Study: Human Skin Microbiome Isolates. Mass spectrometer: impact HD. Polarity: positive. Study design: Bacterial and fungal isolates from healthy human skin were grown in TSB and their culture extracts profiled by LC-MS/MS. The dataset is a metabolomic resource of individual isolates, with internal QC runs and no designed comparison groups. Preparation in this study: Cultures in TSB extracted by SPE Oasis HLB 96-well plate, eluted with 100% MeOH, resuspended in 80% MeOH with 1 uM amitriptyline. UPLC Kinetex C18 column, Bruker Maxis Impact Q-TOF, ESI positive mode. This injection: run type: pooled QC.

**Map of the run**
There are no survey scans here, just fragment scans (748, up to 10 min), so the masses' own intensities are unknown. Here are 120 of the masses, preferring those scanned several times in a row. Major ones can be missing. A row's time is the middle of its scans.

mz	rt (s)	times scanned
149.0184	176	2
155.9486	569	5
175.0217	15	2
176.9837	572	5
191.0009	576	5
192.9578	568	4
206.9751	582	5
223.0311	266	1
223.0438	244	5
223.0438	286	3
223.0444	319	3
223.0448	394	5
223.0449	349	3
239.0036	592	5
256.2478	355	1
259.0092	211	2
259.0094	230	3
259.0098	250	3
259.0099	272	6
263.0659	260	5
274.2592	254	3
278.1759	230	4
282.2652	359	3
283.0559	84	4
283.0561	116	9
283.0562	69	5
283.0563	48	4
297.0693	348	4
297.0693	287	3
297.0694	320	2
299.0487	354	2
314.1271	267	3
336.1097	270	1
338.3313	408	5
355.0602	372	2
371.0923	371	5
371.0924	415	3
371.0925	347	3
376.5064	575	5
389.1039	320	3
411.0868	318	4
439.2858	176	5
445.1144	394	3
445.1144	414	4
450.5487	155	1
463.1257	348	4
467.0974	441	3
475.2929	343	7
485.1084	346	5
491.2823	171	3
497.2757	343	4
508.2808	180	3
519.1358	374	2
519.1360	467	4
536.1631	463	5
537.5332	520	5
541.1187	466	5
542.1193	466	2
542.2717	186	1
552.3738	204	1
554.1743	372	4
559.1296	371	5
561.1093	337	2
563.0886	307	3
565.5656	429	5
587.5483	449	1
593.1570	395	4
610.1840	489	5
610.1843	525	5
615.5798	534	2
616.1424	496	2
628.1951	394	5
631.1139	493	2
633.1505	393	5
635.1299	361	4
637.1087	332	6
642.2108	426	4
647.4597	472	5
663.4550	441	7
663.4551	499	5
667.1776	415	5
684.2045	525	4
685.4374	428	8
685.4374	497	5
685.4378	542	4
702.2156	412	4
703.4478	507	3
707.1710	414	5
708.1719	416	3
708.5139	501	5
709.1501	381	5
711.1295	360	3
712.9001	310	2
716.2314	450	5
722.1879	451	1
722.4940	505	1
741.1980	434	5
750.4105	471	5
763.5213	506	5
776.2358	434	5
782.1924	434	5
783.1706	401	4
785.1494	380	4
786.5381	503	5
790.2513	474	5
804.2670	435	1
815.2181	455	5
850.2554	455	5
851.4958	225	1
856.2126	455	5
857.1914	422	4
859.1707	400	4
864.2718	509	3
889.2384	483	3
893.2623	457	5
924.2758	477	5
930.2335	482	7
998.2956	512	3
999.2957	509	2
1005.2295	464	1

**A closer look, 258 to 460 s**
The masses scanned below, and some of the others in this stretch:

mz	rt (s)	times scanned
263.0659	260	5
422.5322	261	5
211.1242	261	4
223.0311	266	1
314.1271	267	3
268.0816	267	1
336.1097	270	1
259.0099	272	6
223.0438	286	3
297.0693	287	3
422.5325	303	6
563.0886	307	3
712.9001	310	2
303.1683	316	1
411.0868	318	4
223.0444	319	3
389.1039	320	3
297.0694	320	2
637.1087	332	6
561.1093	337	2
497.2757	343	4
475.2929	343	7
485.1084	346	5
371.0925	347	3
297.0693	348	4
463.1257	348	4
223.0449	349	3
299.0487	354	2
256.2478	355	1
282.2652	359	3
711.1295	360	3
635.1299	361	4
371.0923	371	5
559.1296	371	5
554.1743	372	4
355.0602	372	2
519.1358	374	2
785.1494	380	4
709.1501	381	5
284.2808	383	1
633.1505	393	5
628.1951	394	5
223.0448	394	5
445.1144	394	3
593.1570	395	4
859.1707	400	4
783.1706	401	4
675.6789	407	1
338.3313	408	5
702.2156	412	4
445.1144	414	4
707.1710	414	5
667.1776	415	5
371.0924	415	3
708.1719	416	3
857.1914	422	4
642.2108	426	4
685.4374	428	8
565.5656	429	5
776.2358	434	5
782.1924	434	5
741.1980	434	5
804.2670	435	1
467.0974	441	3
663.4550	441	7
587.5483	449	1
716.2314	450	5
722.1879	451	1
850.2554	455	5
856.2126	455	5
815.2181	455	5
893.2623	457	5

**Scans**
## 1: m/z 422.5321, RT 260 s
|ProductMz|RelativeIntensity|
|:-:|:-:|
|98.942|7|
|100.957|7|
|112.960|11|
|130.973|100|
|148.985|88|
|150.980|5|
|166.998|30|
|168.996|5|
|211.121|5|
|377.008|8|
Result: Reads as inorganic or metal-containing ion. Estimated probability 0.80.

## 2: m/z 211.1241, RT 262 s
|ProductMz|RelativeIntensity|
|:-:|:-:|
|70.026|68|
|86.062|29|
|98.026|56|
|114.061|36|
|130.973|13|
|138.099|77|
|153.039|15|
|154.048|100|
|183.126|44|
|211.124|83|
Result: No formula scored well. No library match.

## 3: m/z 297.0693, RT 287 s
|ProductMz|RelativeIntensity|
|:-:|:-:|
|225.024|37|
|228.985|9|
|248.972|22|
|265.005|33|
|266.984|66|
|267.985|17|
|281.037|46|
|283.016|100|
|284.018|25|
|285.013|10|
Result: Reads as metal adduct ion. A better scan would help confirm this. Estimated probability 0.66.

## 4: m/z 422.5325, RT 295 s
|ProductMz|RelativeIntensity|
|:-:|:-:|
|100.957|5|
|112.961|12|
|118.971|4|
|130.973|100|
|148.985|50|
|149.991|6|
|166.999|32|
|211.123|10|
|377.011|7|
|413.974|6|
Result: Reads as inorganic or metal-containing ion. Estimated probability 0.80.

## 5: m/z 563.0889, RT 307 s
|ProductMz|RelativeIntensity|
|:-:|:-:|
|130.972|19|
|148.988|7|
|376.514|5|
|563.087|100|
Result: Reads as inorganic or metal-containing ion. A better scan would help confirm this. Estimated probability 0.78.

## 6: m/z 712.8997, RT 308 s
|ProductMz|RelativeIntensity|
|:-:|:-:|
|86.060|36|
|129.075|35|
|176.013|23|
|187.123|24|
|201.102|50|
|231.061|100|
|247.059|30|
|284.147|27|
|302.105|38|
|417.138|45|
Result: Fragments with one fitting formula: 86.060 C4H8NO+. No formula scored well. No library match.

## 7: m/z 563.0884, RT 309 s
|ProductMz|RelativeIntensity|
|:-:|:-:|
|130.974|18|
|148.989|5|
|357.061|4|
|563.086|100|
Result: Reads as inorganic or metal-containing ion. A better scan would help confirm this. Estimated probability 0.78.

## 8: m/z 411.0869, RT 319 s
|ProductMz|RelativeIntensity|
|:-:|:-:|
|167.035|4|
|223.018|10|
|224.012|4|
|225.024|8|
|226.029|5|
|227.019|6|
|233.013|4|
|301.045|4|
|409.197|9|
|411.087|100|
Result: Reads as inorganic or metal-containing ion. A better scan would help confirm this. Estimated probability 0.78.

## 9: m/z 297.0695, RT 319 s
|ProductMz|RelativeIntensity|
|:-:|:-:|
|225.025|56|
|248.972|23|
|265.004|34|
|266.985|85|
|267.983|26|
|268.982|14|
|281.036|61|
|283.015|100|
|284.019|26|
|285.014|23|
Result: Reads as metal adduct ion. Estimated probability 0.70.

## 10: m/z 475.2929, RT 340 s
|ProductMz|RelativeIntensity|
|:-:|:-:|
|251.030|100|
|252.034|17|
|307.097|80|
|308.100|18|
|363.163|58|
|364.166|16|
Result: Tentative composition C26H35N8O+. Another ion of the same compound would help confirm this. Some main peaks are unassigned, so the spectrum may be mixed.

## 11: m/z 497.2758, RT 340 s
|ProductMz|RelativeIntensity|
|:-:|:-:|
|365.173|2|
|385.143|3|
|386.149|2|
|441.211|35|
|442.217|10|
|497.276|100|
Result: Tentative composition C26H34N8NaO+. A better scan would help confirm this. Estimated probability 0.78.
Assigned peaks:
  m/z 365.173 C22H22N4Na+
  m/z 441.211 C22H26N8NaO+ (loss of C4H8)
  m/z 497.276 precursor

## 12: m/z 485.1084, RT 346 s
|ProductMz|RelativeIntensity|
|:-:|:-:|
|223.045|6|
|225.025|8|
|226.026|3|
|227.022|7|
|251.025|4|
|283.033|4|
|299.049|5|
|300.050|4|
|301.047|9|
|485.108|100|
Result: Reads as siloxane background ion. A better scan would help confirm this. Estimated probability 0.93.

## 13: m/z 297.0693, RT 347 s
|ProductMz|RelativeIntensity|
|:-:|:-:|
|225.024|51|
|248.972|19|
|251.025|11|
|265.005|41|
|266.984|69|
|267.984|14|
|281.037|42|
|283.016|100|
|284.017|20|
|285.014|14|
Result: Reads as metal adduct ion. A better scan would help confirm this. Estimated probability 0.66.

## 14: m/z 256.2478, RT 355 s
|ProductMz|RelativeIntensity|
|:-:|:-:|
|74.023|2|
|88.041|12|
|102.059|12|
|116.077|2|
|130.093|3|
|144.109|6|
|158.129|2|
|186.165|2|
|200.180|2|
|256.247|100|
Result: No formula scored well. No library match.

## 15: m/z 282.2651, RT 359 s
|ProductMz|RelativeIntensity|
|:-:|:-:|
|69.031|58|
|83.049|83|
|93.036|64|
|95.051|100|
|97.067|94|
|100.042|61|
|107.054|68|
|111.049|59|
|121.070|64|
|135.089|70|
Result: No formula scored well. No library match.

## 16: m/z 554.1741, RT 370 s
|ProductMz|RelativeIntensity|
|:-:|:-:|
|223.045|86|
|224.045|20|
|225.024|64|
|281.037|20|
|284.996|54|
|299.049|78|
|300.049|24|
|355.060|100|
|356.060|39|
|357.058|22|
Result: Tentative composition C26H29ClN7O3S+. Another ion of the same compound would help confirm this. Estimated probability 0.66.
Assigned peaks:
  m/z 225.024 C10H10ClN2S+
  m/z 300.049 C16H13ClN2S+•

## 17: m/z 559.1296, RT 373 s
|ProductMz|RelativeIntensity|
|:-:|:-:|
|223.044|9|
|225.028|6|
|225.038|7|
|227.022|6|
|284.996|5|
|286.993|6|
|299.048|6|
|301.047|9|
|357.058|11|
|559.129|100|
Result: Tentative composition C26H25ClN6NaO3S+. A better scan would help confirm this. Estimated probability 0.69.
Possible structures for C26H25ClN6O3S [M+Na]+ (probability):
  N#CCCN(C1CCCC1)S(=O)(=O)c1ccc(Nc2ncc3c(n2)-c2ccc(Cl)cc2NC(=O)C3)cc1: 0.08
  [C-]#[N+]CCN(C1CCCC1)S(=O)(=O)c1ccc(Nc2ncc3c(n2)-c2ccc(Cl)cc2NC(=O)C3)cc1: 0.03
  something else: 0.89

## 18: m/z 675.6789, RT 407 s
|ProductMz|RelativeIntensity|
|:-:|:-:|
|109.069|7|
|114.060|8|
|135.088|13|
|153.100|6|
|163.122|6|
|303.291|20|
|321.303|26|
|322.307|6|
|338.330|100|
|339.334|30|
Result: Fragments with one fitting formula: 163.122 C10H15N2+. Formula candidates: C44H87N2O2+ 0.12. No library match.

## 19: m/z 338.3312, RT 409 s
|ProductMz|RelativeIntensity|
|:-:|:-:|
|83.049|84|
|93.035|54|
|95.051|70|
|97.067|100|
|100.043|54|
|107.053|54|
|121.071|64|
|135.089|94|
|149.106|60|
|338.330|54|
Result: Fragments with one fitting formula: 83.049 C5H7O+. No formula scored well. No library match.

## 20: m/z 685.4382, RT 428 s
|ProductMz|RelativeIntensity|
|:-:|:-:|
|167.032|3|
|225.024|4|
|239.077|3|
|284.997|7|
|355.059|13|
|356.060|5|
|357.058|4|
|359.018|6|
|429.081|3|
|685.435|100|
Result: Tentative composition C42H63NaO4P+. Another ion of the same compound would help confirm this.

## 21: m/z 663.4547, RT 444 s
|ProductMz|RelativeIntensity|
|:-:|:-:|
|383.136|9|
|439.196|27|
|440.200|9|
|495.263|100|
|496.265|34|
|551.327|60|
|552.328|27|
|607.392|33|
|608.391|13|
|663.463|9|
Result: The ion is C42H64O4P+. A better scan would help confirm this.

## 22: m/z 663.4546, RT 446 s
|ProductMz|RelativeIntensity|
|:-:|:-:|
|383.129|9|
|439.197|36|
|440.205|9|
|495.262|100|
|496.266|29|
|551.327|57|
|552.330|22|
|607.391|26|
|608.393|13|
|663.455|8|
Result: The ion is C42H64O4P+. A better scan would help confirm this.

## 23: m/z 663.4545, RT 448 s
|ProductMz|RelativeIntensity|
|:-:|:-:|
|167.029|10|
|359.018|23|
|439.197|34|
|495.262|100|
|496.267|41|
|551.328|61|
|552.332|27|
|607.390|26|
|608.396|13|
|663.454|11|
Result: The ion is C42H64O4P+. A better scan would help confirm this.

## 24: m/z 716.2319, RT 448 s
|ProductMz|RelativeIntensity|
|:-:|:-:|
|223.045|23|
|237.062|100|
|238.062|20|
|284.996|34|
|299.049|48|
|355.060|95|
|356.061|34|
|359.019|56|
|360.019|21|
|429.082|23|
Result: Formula candidates: C36H39NNaO13+ 0.08. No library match.

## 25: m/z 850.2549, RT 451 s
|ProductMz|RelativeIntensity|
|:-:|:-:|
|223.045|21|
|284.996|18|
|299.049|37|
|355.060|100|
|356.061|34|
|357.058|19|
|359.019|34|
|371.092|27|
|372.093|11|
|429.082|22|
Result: Tentative composition C42H44NO18+. Another ion of the same compound would help confirm this. Estimated probability 0.80.
Assigned peaks:
  m/z 223.045 C7H11O8+
  m/z 284.996 C6H7NO12+•
  m/z 371.092 C23H15O5+
  m/z 429.082 C21H17O10+

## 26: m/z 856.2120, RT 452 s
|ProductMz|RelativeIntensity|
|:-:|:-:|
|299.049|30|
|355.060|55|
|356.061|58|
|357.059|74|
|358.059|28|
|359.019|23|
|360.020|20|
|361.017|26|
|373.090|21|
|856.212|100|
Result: Tentative composition C42H40NaO18+. The selected precursor is its M+1 isotope peak. Estimated probability 0.83.

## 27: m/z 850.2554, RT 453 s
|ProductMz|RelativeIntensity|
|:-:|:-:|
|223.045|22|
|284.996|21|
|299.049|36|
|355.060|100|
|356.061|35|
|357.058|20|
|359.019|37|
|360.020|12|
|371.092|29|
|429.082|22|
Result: Tentative composition C42H44NO18+. Another ion of the same compound would help confirm this. Estimated probability 0.82.
Assigned peaks:
  m/z 223.045 C7H11O8+
  m/z 284.996 C6H7NO12+•
  m/z 371.092 C23H15O5+
  m/z 429.082 C21H17O10+

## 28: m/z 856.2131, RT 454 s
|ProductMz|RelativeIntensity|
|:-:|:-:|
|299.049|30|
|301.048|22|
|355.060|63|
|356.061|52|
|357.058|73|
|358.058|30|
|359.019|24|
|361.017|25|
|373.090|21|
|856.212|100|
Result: Tentative composition C42H40NaO18+. The selected precursor is its M+1 isotope peak. Estimated probability 0.83.

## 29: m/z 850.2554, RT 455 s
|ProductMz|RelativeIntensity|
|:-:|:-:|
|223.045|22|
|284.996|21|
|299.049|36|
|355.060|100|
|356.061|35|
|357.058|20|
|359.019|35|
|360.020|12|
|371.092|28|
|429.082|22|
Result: Tentative composition C42H44NO18+. Another ion of the same compound would help confirm this. Estimated probability 0.82.
Assigned peaks:
  m/z 223.045 C7H11O8+
  m/z 284.996 C6H7NO12+•
  m/z 371.092 C23H15O5+
  m/z 429.082 C21H17O10+

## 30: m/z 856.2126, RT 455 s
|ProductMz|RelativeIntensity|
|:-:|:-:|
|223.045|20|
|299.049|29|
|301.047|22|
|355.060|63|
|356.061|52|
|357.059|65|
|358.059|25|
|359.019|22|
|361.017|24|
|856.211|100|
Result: Tentative composition C42H40NaO18+. The selected precursor is its M+1 isotope peak. Estimated probability 0.83.

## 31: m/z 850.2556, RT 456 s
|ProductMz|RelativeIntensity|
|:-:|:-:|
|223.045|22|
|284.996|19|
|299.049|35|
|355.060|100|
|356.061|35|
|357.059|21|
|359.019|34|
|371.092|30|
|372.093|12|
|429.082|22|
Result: Tentative composition C42H44NO18+. Another ion of the same compound would help confirm this. Estimated probability 0.80.
Assigned peaks:
  m/z 223.045 C7H11O8+
  m/z 284.996 C6H7NO12+•
  m/z 371.092 C23H15O5+
  m/z 429.082 C21H17O10+

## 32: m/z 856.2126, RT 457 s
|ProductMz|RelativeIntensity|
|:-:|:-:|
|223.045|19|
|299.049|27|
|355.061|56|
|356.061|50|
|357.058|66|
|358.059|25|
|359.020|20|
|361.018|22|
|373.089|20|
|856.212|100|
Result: Tentative composition C42H40NaO18+. The selected precursor is its M+1 isotope peak. Estimated probability 0.83.

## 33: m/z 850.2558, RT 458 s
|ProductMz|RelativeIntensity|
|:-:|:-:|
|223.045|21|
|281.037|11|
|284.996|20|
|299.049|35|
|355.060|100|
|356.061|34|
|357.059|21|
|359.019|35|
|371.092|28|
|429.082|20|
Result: Tentative composition C42H44NO18+. Another ion of the same compound would help confirm this. Estimated probability 0.78.
Assigned peaks:
  m/z 223.045 C7H11O8+
  m/z 281.037 C8H11NO10+•
  m/z 284.996 C6H7NO12+•
  m/z 371.092 C23H15O5+
  m/z 429.082 C21H17O10+

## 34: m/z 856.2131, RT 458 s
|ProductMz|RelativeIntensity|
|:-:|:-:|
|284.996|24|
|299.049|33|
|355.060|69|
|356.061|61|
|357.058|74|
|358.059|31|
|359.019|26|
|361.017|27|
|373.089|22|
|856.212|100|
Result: Tentative composition C42H40NaO18+. The selected precursor is its M+1 isotope peak. Estimated probability 0.78.

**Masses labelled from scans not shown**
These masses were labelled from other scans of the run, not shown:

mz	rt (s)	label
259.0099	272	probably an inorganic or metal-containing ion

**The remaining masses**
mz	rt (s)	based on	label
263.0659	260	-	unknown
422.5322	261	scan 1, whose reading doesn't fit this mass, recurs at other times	unknown (perhaps background, or a peak's tail)
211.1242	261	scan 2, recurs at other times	unknown (perhaps background, or a peak's tail)
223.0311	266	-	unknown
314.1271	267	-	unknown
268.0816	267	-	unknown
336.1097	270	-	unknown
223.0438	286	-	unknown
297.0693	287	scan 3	probably a metal adduct ion
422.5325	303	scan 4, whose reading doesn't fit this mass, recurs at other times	unknown (perhaps background, or a peak's tail)
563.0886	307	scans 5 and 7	probably an inorganic or metal-containing ion
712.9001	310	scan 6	unknown
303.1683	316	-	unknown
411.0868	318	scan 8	probably an inorganic or metal-containing ion
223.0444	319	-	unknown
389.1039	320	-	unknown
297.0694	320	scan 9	probably a metal adduct ion
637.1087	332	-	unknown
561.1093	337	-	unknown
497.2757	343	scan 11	tentatively C26H34N8NaO+
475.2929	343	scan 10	tentatively C26H35N8O+ (the spectrum may be mixed)
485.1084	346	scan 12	probably a siloxane background ion
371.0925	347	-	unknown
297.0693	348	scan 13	probably a metal adduct ion
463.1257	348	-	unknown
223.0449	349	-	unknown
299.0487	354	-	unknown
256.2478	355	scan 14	unknown
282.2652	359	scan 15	unknown
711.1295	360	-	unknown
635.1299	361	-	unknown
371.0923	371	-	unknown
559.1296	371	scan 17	tentatively C26H25ClN6NaO3S+
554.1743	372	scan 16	tentatively C26H29ClN7O3S+
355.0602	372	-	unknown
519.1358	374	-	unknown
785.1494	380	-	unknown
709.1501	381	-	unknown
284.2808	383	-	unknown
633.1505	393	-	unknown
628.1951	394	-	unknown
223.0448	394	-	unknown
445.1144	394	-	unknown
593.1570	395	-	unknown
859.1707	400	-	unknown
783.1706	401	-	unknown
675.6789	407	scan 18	unknown
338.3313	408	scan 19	unknown
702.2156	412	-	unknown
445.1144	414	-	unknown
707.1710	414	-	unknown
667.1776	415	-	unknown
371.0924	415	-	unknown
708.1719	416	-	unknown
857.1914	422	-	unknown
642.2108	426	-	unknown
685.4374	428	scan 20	tentatively C42H63NaO4P+
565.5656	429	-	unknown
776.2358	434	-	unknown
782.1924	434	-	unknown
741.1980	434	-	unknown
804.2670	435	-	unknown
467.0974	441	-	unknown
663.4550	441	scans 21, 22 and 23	probably C42H64O4P+
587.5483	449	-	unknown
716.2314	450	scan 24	unknown
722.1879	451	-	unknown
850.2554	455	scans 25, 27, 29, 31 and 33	tentatively C42H44NO18+
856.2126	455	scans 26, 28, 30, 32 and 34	perhaps an isotope peak of C42H40NaO18+
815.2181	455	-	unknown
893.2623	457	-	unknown